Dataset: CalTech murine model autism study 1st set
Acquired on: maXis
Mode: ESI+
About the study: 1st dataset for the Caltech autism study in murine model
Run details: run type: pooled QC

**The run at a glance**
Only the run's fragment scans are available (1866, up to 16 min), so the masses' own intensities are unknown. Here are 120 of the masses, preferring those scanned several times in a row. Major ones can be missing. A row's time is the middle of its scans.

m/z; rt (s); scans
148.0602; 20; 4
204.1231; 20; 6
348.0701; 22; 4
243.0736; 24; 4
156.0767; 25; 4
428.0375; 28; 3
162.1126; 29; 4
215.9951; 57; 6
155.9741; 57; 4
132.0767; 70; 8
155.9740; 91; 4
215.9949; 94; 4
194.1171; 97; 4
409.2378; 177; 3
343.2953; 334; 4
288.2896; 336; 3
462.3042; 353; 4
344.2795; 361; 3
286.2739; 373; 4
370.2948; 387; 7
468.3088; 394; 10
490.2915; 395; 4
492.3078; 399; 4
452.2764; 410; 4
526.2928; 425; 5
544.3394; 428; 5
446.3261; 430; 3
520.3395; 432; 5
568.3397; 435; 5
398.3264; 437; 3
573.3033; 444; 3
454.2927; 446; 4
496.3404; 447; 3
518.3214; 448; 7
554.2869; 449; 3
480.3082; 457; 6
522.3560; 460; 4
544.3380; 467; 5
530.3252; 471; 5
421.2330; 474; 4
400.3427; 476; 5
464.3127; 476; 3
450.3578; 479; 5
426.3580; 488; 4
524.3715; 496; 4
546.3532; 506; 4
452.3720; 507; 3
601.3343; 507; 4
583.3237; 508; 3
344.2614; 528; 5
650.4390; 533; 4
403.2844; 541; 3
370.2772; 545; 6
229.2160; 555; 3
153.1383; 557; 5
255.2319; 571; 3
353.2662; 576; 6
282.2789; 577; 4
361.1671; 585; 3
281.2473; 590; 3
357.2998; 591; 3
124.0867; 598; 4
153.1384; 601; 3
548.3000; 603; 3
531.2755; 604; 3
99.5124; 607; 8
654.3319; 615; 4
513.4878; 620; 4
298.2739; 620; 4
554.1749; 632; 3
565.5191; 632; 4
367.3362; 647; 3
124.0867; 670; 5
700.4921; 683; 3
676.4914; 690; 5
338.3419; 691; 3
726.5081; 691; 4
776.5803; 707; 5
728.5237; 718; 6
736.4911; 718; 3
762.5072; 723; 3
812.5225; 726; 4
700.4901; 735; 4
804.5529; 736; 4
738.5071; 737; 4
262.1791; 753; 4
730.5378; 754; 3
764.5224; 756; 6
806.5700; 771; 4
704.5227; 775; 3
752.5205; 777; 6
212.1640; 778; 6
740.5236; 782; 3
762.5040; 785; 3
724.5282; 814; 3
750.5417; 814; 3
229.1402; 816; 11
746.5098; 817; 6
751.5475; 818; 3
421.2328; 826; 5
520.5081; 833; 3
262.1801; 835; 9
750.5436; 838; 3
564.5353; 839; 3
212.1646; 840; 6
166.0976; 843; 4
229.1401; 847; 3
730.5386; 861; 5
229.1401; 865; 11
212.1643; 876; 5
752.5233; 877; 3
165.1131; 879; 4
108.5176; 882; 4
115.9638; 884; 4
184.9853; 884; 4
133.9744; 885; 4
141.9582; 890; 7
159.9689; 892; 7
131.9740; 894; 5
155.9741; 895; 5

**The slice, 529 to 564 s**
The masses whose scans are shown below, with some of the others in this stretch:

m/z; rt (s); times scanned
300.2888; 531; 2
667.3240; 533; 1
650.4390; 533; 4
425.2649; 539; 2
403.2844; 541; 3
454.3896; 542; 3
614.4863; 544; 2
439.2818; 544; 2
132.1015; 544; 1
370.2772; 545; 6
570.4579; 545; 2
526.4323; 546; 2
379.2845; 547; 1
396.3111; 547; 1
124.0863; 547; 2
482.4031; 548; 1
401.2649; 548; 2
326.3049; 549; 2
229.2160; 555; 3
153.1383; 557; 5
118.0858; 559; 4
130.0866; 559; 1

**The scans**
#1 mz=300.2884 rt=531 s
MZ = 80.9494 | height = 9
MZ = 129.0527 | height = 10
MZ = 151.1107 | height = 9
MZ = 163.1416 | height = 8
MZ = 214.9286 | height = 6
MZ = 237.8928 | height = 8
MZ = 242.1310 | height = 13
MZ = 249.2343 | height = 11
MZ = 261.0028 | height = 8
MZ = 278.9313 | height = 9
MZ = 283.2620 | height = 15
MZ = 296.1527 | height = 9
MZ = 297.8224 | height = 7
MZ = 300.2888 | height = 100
Ion formula probably C18H38NO2+.

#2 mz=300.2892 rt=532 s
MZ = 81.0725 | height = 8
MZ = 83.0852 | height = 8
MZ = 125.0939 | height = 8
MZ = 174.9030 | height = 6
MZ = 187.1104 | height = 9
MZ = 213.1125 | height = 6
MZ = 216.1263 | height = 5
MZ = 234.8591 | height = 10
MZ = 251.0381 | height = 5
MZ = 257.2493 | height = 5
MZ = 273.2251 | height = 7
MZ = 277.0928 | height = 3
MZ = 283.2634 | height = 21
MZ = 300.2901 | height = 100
The ion is C18H38NO2+.

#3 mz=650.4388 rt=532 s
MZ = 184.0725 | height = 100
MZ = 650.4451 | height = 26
Probably PC 25:1;O, C33H64NO9P, as [M+H]+.
Peaks: m/z 184.0725 C5H15NO4P+; m/z 650.4451 C33H65NO9P+ (precursor)

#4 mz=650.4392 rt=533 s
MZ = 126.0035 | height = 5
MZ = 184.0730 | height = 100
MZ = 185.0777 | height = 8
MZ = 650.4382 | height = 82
Probably PC 25:1;O, C33H64NO9P, as [M+H]+.
Peaks: m/z 126.0035 CH4NO6+; m/z 184.0730 C5H15NO4P+; m/z 650.4382 C33H65NO9P+ (precursor)

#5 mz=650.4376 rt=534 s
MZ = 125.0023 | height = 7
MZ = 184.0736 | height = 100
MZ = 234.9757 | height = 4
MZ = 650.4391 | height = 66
The ion is C33H65NO9P+. Likely class: Glycerophospholipids.
Peaks: m/z 184.0736 C5H15NO4P+; m/z 650.4391 C33H65NO9P+ (precursor)

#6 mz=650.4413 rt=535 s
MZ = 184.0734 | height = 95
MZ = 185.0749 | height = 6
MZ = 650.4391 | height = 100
A weak lead: PC 25:1;O, C33H64NO9P, [M+H]+.
Peaks: m/z 184.0734 C5H15NO4P+; m/z 650.4391 C33H65NO9P+ (precursor)

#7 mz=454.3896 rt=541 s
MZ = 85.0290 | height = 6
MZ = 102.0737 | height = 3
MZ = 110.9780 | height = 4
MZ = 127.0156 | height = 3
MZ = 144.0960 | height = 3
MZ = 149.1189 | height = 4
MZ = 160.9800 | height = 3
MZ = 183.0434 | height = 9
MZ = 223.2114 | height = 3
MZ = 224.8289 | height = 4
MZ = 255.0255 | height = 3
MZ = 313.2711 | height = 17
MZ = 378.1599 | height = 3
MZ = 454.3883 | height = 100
Ion formula probably C27H52NO4+. This scan alone may not settle the call.

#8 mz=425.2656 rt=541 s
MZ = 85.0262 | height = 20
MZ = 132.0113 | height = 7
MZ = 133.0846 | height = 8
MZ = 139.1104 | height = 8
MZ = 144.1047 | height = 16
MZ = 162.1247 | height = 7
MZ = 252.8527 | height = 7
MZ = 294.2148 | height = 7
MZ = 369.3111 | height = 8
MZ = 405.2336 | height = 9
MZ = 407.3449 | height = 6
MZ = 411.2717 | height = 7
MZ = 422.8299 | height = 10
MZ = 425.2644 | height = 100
Ion formula probably C25H38NaO4+. This ion alone may not settle the call.

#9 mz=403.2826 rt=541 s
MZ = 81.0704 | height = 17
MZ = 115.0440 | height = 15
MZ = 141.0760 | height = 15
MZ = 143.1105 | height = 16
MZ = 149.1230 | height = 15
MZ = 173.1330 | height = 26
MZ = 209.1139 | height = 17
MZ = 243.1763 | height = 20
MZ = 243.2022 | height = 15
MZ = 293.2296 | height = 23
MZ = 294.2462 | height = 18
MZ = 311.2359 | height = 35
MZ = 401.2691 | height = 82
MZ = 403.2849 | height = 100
Ion formula probably C25H39O4+.

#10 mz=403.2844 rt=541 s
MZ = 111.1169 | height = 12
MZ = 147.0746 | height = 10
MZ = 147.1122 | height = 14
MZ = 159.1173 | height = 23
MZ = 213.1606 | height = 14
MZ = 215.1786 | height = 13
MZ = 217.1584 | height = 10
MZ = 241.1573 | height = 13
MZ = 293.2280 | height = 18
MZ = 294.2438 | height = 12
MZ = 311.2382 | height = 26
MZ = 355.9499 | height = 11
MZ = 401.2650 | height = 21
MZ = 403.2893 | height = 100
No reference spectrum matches. Formula: undetermined.

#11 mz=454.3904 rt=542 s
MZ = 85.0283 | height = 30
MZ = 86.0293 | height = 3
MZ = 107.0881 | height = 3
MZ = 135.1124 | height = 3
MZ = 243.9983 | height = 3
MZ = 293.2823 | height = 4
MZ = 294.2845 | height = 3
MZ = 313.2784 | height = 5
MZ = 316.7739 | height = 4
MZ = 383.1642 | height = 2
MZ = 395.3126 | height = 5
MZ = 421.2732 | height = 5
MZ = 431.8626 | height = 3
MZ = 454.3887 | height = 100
Ion formula probably C27H52NO4+.
Peaks: m/z 85.0283 C4H5O2+; m/z 293.2823 C20H37O+; m/z 395.3126 C24H43O4+ loss of C3H9N; m/z 454.3887 C27H52NO4+ (precursor)

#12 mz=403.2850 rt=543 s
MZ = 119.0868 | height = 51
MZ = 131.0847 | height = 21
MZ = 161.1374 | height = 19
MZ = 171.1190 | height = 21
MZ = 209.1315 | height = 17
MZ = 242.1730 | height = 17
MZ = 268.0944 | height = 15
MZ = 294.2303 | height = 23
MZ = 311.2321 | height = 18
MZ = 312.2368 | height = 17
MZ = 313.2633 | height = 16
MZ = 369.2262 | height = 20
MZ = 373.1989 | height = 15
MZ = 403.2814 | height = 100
Ion formula probably C25H39O4+. This scan alone may not settle the call. Some main peaks are unassigned, so the spectrum may be mixed.

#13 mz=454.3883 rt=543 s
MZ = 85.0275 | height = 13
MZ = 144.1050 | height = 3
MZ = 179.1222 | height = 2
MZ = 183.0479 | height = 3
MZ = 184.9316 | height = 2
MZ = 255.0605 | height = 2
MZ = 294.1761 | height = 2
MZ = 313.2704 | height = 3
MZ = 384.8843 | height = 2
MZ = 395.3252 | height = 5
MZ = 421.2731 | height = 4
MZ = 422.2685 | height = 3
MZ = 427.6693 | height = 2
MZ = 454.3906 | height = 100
Ion formula probably C27H52NO4+.

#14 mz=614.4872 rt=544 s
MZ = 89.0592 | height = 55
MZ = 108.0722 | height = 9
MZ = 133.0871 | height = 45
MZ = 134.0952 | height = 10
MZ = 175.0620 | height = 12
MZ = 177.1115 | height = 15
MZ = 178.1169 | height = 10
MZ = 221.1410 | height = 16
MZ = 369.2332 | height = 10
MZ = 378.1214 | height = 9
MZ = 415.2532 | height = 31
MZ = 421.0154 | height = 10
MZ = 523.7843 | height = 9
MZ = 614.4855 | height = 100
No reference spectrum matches. Formula: undetermined.

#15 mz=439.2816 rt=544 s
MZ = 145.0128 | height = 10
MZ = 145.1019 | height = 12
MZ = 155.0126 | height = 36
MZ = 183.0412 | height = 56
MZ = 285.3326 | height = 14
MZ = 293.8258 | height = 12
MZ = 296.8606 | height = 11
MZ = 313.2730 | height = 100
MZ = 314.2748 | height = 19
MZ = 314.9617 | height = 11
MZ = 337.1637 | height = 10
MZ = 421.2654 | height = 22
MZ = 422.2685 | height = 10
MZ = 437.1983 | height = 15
C21H44O7P+; most likely C21H43O7P as [M+H]+. No structure assigned. Likely class: Glycerophospholipids.
Candidates for C21H43O7P [M+H]+, with the chance of each: 0.43 CCCCCCCCCCCCCCCC(=O)OCC(O)COP(=O)(O)OCC; 0.16 CCCCCCCCCCCCCCCC(=O)OCC(O)COP(=O)(OC)OC; 0.41 other
Peaks: m/z 145.1019 C11H13+; m/z 183.0412 C5H12O5P+; m/z 313.2730 C19H37O3+

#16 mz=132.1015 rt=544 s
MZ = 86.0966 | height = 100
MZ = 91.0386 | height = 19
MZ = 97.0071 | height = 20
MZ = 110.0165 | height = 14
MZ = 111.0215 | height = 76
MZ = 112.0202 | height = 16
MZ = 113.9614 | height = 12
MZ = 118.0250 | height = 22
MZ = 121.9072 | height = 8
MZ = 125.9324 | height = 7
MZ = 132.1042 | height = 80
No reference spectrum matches. Formula: undetermined. Neutral losses: CH2O2 to 86.0966.

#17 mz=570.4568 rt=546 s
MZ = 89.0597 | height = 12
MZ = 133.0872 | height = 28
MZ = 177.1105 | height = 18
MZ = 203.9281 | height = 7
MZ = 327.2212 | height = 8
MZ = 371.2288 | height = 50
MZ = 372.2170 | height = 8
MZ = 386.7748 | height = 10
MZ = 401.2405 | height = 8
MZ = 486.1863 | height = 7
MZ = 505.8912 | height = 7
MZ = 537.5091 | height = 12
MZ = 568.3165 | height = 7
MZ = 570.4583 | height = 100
Ion formula probably C29H64NO9+.

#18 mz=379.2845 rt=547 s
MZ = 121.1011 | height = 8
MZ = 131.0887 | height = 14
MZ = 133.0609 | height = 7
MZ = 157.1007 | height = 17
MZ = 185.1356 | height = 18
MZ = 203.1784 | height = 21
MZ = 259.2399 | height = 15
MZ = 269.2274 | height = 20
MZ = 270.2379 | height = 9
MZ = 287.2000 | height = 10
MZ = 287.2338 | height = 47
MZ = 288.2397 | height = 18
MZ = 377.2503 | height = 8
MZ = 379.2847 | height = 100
Ion formula probably C23H39O4+.

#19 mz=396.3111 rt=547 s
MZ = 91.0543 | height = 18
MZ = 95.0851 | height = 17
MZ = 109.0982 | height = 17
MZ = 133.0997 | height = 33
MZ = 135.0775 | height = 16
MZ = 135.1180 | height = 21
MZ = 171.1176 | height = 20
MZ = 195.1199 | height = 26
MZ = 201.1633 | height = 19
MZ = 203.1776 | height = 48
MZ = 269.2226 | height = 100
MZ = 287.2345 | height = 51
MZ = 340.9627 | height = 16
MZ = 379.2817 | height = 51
C23H42NO4+; most likely C23H38O4 as [M+NH4]+. No structure assigned.

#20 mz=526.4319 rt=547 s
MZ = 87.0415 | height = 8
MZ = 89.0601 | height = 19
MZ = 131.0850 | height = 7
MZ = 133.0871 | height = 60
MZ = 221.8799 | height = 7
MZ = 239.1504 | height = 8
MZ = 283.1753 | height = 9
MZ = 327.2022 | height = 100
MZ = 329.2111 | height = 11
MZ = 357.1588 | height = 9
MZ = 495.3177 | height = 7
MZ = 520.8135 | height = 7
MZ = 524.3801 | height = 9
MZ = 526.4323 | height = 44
Ion formula probably C27H60NO8+. This spectrum alone may not be enough to confirm it.
Candidates for C27H56O8 [M+NH4]+, with the chance of each: 0.06 CCCCCCCCCCCCCOCCOCCOCCOCCOCCOCCOCCO; 0.05 CCCCCCCCCCCC(C)OCCOCCOCCOCCOCCOCCOCCO (in silico); 0.03 CC(C)CCCCCCCCCCOCCOCCOCCOCCOCCOCCOCCO; 0.86 other
Peaks: m/z 131.0850 C10H11+; m/z 239.1504 C10H23O6+; m/z 283.1753 C12H27O7+; m/z 327.2022 C14H31O8+; m/z 526.4323 C27H60NO8+ (precursor)

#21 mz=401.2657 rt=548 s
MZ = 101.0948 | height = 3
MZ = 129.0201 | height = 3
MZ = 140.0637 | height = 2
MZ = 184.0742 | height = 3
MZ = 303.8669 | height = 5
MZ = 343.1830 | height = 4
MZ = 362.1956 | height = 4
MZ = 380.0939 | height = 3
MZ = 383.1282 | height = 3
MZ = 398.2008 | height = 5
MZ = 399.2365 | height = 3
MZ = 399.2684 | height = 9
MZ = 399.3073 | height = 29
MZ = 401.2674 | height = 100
Comes out with scan 19, and together they fit one molecule, C23H38O4, as [M+NH4]+ there and [M+Na]+ here. That would make the ion C23H38NaO4+.

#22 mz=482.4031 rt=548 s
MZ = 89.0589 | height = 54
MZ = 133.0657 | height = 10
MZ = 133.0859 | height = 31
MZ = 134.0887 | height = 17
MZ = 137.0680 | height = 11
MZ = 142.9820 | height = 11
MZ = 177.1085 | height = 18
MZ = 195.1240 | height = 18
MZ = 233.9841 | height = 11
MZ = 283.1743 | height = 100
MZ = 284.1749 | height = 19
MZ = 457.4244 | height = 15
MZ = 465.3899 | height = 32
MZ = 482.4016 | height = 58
Ion formula probably C25H56NO7+. This spectrum alone may not be enough to confirm it.
Candidates for C25H52O7 [M+NH4]+, with the chance of each: 0.16 CCCCCCCCCCCCCOCCOCCOCCOCCOCCOCCO; 0.06 CCCCCCCCCCCC(C)OCCOCCOCCOCCOCCOCCO (in silico); 0.78 other
Peaks: m/z 133.0657 C9H9O+; m/z 195.1240 C8H19O5+; m/z 283.1743 C12H27O7+; m/z 482.4016 C25H56NO7+ (precursor)

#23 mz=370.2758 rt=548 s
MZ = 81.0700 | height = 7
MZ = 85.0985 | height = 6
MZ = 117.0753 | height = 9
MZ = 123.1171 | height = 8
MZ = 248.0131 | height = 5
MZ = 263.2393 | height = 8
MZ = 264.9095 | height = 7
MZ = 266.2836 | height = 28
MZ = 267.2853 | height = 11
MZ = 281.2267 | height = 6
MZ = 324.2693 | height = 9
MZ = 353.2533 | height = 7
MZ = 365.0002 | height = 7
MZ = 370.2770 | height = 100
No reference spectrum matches. Formula: undetermined. Neutral losses: CH2O2 to 324.2693.

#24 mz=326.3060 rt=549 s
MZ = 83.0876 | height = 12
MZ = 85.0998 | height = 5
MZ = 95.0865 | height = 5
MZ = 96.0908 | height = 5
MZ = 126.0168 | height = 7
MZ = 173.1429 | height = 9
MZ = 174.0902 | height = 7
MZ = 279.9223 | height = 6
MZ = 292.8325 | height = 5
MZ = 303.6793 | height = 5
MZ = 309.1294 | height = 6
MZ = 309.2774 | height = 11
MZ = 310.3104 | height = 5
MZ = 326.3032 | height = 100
Ion formula probably C20H40NO2+.

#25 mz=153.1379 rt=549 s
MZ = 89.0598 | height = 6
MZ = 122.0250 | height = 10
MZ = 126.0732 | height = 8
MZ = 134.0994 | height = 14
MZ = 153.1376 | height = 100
Ion formula probably C9H17N2+.

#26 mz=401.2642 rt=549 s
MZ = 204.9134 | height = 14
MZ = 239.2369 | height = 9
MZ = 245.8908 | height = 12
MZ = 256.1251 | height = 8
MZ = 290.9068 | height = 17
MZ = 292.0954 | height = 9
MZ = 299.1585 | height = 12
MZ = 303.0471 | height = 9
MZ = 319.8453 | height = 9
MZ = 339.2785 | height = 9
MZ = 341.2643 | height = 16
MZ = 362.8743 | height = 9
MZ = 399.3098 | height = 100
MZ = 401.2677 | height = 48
Elutes with scan 19, and together they fit one molecule, C23H38O4, as [M+NH4]+ there and [M+Na]+ here. That would make the ion C23H38NaO4+.

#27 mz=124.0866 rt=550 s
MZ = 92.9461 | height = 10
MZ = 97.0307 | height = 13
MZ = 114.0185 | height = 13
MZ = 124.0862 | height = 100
C6H10N3+; most likely C6H9N3 as [M+H]+. No structure assigned.

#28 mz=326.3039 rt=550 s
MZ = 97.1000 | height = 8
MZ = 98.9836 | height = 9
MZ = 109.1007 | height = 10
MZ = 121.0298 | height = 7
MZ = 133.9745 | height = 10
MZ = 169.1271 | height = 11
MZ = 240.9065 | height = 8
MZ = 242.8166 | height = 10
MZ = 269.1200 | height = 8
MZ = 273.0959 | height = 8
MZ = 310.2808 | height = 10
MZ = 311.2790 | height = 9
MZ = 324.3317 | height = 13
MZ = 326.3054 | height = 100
Ion formula probably C20H40NO2+.

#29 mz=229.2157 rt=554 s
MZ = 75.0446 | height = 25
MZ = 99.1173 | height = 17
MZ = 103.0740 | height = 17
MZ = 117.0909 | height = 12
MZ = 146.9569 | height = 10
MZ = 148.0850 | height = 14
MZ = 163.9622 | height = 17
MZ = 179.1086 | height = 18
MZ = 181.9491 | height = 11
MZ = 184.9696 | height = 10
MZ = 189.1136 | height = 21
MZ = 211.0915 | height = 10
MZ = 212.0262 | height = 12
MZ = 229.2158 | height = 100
C14H29O2+; most likely C14H28O2 as [M+H]+. No structure assigned.

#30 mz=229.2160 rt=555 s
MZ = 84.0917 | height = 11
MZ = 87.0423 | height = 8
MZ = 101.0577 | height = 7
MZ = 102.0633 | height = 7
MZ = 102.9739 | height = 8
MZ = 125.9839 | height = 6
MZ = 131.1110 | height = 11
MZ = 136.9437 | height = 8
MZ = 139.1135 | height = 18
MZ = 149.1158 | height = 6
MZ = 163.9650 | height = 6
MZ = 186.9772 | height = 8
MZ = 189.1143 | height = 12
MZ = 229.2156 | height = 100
Ion formula probably C14H29O2+.

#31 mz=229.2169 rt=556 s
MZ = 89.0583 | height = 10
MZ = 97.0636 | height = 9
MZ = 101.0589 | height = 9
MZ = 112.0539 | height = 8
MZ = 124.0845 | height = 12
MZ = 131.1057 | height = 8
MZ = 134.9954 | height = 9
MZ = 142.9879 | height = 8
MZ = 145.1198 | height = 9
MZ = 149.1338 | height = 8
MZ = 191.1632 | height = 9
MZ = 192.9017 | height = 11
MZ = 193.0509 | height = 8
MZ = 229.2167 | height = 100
The ion is C14H29O2+. This scan alone may not settle the call.

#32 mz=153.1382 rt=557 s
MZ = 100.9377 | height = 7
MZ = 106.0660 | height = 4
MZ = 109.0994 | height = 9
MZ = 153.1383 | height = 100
Ion formula probably C9H17N2+. This scan alone may not settle the call.

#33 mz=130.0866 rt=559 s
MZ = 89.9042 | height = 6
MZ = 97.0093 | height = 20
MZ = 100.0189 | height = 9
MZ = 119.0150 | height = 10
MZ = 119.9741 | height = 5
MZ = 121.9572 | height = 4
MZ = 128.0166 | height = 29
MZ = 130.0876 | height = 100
Ion formula probably C6H12NO2+.

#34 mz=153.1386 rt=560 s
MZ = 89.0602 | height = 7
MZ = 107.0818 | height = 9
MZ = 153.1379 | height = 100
Ion formula probably C9H17N2+. This scan alone may not settle the call.

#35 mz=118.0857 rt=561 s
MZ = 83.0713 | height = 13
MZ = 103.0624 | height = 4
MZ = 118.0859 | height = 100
Ion formula probably C5H12NO2+. This scan alone may not settle the call.

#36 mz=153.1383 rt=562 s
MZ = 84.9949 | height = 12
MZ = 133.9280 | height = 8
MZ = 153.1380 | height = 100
Ion formula probably C9H17N2+. This scan alone may not settle the call.

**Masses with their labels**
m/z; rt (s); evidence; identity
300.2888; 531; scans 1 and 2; tentatively C18H38NO2+
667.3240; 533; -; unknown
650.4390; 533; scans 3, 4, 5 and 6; likely PC 25:1;O, C33H64NO9P [M+H]+
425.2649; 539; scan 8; tentatively C25H38NaO4+
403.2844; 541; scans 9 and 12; tentatively C25H39O4+
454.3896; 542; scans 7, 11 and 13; tentatively C27H52NO4+
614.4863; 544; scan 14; unknown
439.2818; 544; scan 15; probably C21H43O7P [M+H]+
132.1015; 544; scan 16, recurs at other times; unknown (perhaps background, or a peak's tail)
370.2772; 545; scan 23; unknown
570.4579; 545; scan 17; tentatively C29H64NO9+
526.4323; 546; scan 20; tentatively C27H60NO8+
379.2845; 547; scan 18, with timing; probably [M+H]+ of the molecule that gives 396.3111 (C23H38O4)
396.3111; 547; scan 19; probably C23H38O4 [M+NH4]+
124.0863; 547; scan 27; probably C6H9N3 [M+H]+
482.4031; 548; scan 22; tentatively C25H56NO7+
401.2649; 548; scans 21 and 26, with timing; probably [M+Na]+ of the molecule that gives 396.3111 (C23H38O4)
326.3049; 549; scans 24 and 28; tentatively C20H40NO2+
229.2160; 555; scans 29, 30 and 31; probably C14H28O2 [M+H]+
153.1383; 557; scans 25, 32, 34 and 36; tentatively C9H17N2+
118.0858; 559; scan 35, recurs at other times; tentatively C5H12NO2+ (perhaps background, or a peak's tail)
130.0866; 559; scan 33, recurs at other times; tentatively C6H12NO2+ (perhaps background, or a peak's tail)

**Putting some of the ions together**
- At 547 s, 3 masses probably come from one molecule, C23H38O4: 396.3111 [M+NH4]+, 379.2845 [M+H]+ and 401.2649 [M+Na]+.